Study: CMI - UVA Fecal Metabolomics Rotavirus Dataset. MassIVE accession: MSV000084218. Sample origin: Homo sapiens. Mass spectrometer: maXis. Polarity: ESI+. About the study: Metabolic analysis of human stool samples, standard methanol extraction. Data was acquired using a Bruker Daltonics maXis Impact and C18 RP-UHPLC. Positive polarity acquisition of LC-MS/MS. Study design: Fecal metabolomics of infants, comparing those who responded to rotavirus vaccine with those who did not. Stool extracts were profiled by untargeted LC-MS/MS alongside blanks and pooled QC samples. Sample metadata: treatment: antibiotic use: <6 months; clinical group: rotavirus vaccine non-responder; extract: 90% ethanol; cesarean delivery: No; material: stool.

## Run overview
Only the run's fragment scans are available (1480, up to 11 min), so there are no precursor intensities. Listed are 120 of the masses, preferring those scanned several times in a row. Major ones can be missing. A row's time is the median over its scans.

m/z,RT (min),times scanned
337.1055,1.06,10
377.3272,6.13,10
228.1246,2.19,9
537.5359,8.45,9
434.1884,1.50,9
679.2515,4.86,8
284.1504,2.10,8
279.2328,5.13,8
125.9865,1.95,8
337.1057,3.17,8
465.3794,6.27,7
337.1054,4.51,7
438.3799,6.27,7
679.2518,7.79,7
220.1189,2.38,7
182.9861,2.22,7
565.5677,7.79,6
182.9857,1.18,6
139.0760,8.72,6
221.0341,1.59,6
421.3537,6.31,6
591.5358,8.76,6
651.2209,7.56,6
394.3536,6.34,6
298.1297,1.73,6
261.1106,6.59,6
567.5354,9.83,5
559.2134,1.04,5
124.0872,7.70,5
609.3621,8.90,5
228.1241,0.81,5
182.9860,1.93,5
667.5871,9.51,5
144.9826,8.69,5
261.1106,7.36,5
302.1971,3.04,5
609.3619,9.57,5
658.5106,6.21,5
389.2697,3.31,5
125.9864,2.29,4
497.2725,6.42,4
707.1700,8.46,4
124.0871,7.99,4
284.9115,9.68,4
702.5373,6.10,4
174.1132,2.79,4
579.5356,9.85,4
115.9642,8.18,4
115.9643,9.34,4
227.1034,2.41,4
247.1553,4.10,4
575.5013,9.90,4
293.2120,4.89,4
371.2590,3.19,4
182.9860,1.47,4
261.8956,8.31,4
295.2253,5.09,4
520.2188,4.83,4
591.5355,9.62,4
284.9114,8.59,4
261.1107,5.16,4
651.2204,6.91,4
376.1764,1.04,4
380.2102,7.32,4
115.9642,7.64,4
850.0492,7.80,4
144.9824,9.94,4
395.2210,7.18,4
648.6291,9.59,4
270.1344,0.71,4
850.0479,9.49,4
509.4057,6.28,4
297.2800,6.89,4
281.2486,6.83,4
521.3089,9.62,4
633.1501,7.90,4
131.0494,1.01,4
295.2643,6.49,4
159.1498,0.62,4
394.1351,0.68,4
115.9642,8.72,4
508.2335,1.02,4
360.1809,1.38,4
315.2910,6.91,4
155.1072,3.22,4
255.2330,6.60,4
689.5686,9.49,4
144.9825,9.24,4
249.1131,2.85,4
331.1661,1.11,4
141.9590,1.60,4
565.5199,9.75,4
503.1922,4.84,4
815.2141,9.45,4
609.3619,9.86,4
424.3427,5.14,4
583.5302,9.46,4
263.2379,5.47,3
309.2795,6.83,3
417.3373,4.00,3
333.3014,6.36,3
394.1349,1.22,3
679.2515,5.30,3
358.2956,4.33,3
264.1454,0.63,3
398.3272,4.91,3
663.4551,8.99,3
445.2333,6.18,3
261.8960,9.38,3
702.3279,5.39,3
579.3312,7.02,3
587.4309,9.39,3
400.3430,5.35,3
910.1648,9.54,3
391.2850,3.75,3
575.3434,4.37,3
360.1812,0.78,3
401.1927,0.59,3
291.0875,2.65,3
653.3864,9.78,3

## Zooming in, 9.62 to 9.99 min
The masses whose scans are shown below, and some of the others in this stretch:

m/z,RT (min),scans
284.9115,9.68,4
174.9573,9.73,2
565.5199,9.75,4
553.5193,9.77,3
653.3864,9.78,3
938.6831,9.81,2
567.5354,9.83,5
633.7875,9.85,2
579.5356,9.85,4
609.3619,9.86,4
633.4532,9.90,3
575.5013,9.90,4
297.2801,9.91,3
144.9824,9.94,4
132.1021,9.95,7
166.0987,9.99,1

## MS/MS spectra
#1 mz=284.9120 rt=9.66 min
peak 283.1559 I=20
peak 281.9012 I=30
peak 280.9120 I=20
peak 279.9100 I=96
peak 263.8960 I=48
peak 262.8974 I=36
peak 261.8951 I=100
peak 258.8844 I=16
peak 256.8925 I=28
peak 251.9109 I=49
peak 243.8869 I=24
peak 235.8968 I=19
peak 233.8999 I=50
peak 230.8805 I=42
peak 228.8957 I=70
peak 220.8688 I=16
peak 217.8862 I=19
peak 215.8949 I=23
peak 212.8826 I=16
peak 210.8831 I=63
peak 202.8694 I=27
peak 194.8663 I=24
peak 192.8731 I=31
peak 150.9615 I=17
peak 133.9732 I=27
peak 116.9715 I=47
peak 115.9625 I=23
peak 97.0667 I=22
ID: Reads as inorganic or metal-containing ion.

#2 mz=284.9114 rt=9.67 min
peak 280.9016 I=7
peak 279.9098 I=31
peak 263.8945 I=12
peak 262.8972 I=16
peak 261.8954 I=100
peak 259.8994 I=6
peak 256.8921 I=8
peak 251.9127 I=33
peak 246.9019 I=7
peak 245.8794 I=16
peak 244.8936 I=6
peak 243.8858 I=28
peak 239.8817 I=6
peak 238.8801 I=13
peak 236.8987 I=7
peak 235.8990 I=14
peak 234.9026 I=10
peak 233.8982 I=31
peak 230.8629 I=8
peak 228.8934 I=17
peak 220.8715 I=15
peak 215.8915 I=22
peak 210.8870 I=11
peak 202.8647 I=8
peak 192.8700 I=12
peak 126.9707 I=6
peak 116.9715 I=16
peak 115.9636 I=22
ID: Reads as inorganic or metal-containing ion.

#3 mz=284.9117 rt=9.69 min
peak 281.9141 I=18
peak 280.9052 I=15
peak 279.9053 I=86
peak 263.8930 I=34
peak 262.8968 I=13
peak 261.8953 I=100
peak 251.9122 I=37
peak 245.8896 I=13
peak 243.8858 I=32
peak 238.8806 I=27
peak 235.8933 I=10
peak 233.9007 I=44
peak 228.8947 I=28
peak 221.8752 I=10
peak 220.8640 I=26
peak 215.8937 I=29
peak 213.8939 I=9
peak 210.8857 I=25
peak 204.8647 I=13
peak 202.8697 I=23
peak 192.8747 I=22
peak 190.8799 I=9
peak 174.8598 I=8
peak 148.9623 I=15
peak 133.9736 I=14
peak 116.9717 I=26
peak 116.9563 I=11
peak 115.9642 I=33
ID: Reads as inorganic or metal-containing ion.

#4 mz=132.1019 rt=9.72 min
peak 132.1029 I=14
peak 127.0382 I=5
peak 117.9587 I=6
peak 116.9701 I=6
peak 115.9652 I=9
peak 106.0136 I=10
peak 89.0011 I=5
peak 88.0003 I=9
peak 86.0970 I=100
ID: [M+H]+ of C6H13NO2; a weak lead is Leucine, CC(C)CC(N)C(=O)O or something close to it. Likely class: Carboxylic acids and derivatives.
Assigned peaks: 86.0970: C5H12N+; 132.1029: C6H14NO2+ precursor

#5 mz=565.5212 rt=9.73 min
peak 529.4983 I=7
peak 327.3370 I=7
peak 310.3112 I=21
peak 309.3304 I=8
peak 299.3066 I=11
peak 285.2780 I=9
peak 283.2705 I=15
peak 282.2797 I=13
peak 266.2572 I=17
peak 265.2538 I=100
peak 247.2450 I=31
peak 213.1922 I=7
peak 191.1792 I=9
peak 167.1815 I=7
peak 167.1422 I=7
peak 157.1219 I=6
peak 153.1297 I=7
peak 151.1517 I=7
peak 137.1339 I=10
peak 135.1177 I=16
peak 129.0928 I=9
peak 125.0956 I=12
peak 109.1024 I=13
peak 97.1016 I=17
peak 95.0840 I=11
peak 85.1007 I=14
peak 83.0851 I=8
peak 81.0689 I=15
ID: Ion formula probably C36H69O4+. Likely class: Fatty Acyls.
Assigned peaks: 83.0851: C6H11+; 85.1007: C6H13+; 97.1016: C7H13+; 125.0956: C8H13O+; 135.1177: C10H15+; 157.1219: C9H17O2+; 167.1422: C11H19O+; 191.1792: C14H23+; 265.2538: C18H33O+; 285.2780: C18H37O2+; 529.4983: C36H65O2+

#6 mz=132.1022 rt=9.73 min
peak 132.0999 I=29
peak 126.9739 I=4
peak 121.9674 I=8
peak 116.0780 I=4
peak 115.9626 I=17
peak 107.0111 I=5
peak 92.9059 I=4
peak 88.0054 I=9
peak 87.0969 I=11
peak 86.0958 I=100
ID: [M+H]+ of C6H13NO2; a weak lead is Leucine, CC(C)CC(N)C(=O)O or something close to it. Likely class: Carboxylic acids and derivatives.
Assigned peaks: 86.0958: C5H12N+

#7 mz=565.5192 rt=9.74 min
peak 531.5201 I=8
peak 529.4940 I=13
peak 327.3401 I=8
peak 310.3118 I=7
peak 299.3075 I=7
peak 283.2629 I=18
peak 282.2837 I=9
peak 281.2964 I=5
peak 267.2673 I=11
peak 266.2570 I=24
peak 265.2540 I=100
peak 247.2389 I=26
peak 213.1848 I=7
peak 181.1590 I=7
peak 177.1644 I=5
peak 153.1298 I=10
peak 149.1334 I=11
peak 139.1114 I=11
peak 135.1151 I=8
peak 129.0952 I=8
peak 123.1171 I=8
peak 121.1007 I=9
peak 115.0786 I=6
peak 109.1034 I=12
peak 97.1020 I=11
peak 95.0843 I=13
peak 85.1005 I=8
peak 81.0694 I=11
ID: The ion is C36H69O4+.

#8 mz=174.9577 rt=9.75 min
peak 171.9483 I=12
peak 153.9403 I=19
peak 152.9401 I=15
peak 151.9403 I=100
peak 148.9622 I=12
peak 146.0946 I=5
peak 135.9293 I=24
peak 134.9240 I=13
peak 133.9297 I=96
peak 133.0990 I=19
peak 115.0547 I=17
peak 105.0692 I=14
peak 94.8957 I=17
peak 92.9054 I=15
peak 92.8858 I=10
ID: Reads as inorganic or metal-containing ion.

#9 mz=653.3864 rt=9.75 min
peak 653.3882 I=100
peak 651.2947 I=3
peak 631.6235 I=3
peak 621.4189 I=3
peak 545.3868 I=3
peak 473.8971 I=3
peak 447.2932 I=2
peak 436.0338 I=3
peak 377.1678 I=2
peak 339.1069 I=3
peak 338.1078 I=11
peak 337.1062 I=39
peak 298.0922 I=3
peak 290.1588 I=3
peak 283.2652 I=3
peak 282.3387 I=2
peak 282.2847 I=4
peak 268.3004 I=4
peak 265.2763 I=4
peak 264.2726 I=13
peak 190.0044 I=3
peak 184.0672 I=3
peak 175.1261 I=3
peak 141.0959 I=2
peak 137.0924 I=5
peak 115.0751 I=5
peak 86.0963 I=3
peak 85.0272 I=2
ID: Low-mass fragments fit 115.0751 C6H11O2+, 86.0963 C5H12N+.

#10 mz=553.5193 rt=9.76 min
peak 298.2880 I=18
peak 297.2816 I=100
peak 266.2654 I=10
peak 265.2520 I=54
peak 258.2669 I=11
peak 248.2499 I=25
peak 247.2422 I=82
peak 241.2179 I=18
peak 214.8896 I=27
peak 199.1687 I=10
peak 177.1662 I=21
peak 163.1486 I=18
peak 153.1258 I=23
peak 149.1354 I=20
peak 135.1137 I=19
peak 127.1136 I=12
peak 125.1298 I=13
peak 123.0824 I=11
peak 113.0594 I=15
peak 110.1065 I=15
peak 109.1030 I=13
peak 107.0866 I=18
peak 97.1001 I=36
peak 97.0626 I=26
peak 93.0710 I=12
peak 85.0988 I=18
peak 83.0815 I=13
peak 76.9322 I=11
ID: Ion formula probably C35H69O4+. This scan alone may not settle the call.

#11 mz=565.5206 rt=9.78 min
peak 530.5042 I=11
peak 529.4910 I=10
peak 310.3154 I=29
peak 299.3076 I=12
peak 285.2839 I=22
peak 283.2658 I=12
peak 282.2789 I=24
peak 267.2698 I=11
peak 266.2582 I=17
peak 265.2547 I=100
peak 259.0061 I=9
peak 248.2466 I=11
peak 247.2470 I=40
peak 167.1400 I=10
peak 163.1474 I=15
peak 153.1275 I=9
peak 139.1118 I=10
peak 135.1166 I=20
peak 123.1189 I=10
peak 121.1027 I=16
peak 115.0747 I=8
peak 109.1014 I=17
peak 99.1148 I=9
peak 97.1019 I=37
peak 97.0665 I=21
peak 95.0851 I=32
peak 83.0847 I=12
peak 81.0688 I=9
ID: The ion is C36H69O4+.

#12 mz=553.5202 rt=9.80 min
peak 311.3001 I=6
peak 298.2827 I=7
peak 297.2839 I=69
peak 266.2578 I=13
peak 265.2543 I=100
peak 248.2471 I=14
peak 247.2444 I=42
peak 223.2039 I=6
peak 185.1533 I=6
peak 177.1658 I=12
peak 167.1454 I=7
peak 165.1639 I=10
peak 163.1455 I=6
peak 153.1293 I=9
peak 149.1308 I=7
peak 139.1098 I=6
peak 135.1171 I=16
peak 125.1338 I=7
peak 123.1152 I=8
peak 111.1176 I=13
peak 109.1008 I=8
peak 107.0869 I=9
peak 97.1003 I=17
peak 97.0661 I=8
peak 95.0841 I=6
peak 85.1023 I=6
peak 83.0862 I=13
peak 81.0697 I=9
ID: Ion formula probably C35H69O4+. This scan alone may not settle the call.

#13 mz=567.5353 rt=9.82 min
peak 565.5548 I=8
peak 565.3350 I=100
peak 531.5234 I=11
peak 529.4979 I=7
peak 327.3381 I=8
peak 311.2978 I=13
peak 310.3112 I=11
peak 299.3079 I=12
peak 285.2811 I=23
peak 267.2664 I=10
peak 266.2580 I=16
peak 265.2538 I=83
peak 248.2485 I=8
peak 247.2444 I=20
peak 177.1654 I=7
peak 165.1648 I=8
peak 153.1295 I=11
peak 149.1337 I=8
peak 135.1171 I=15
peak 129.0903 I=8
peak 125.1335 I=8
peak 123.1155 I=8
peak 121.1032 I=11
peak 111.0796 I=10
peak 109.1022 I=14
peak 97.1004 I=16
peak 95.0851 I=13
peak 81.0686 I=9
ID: The ion is C36H71O4+. This scan alone may not settle the call.

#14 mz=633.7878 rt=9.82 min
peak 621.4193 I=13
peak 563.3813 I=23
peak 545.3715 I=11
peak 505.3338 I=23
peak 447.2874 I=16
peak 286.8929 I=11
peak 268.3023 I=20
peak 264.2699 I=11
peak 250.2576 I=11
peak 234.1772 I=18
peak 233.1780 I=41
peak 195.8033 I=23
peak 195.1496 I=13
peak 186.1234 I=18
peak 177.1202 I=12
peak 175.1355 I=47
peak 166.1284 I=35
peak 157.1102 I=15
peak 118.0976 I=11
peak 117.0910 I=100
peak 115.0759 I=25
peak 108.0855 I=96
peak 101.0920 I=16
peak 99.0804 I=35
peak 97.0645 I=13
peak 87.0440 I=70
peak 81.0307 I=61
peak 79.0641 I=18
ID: Low-mass fragments fit 118.0976 C4H12N3O+, 117.0910 C6H13O2+, 115.0759 C6H11O2+, 99.0804 C6H11O+, 97.0645 C6H9O+, 87.0440 C4H7O2+.

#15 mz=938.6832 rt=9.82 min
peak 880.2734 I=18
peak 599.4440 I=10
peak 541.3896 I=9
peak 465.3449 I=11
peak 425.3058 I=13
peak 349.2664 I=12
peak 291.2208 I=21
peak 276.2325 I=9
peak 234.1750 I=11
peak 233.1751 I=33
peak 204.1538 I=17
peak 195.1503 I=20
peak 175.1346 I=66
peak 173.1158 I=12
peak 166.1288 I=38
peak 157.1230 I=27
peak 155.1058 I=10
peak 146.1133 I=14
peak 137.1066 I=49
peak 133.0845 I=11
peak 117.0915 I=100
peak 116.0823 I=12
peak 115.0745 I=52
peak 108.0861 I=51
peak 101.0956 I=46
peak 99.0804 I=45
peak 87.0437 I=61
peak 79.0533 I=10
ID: Low-mass fragments fit 157.1230 C9H17O2+, 117.0915 C6H13O2+, 116.0823 C4H10N3O+, 99.0804 C6H11O+, 87.0437 C4H7O2+.

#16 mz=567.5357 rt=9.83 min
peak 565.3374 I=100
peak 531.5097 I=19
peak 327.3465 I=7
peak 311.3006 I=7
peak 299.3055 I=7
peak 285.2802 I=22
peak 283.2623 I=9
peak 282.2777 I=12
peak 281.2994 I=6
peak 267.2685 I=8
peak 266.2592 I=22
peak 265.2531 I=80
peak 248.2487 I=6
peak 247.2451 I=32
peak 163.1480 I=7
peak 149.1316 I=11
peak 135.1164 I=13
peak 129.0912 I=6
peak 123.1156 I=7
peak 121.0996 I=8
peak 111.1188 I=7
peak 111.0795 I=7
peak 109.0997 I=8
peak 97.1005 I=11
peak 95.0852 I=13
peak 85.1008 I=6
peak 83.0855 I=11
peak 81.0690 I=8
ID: The ion is C36H71O4+. This scan alone may not settle the call.

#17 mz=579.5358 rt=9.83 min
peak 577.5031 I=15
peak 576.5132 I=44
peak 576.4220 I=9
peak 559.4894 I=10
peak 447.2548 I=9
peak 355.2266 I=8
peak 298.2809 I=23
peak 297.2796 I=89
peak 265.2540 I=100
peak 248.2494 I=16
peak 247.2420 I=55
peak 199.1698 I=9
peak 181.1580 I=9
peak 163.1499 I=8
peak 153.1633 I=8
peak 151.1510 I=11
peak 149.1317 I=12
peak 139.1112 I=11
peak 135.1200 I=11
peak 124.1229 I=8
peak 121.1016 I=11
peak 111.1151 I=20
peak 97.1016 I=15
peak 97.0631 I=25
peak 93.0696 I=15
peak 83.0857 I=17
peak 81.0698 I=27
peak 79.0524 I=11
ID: Ion formula probably C37H71O4+.
Assigned peaks: 81.0698: C6H9+; 83.0857: C6H11+; 93.0696: C7H9+; 97.1016: C7H13+; 121.1016: C9H13+; 139.1112: C9H15O+; 149.1317: C11H17+; 153.1633: C11H21+; 181.1580: C12H21O+; 199.1698: C12H23O2+; 247.2420: C18H31+; 297.2796: C19H37O2+

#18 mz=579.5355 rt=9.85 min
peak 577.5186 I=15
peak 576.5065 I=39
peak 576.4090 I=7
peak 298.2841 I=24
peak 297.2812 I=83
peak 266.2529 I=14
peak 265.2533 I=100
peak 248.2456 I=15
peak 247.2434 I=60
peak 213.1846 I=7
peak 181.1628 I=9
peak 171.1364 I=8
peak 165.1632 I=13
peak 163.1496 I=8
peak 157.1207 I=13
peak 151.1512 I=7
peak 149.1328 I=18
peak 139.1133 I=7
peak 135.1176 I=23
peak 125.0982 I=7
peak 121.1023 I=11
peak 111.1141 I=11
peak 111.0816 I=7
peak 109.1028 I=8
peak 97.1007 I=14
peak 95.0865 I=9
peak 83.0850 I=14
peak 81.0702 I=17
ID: Ion formula probably C37H71O4+. This scan alone may not settle the call.

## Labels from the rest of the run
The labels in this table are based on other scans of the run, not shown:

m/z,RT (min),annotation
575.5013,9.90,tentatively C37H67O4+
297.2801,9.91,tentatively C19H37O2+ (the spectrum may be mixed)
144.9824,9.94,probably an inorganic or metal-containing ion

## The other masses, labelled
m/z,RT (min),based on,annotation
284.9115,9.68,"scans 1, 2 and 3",probably an inorganic or metal-containing ion
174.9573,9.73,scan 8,probably an inorganic or metal-containing ion
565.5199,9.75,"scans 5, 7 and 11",tentatively C36H69O4+
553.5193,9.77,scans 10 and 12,tentatively C35H69O4+
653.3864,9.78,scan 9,unknown
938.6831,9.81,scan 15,unknown
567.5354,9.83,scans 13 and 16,probably C36H71O4+
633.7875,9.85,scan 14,unknown
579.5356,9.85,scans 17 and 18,tentatively C37H71O4+
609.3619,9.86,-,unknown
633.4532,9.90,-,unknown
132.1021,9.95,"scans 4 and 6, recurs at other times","tentatively Leucine or an isomer, C6H13NO2 [M+H]+ (perhaps background, or a peak's tail)"
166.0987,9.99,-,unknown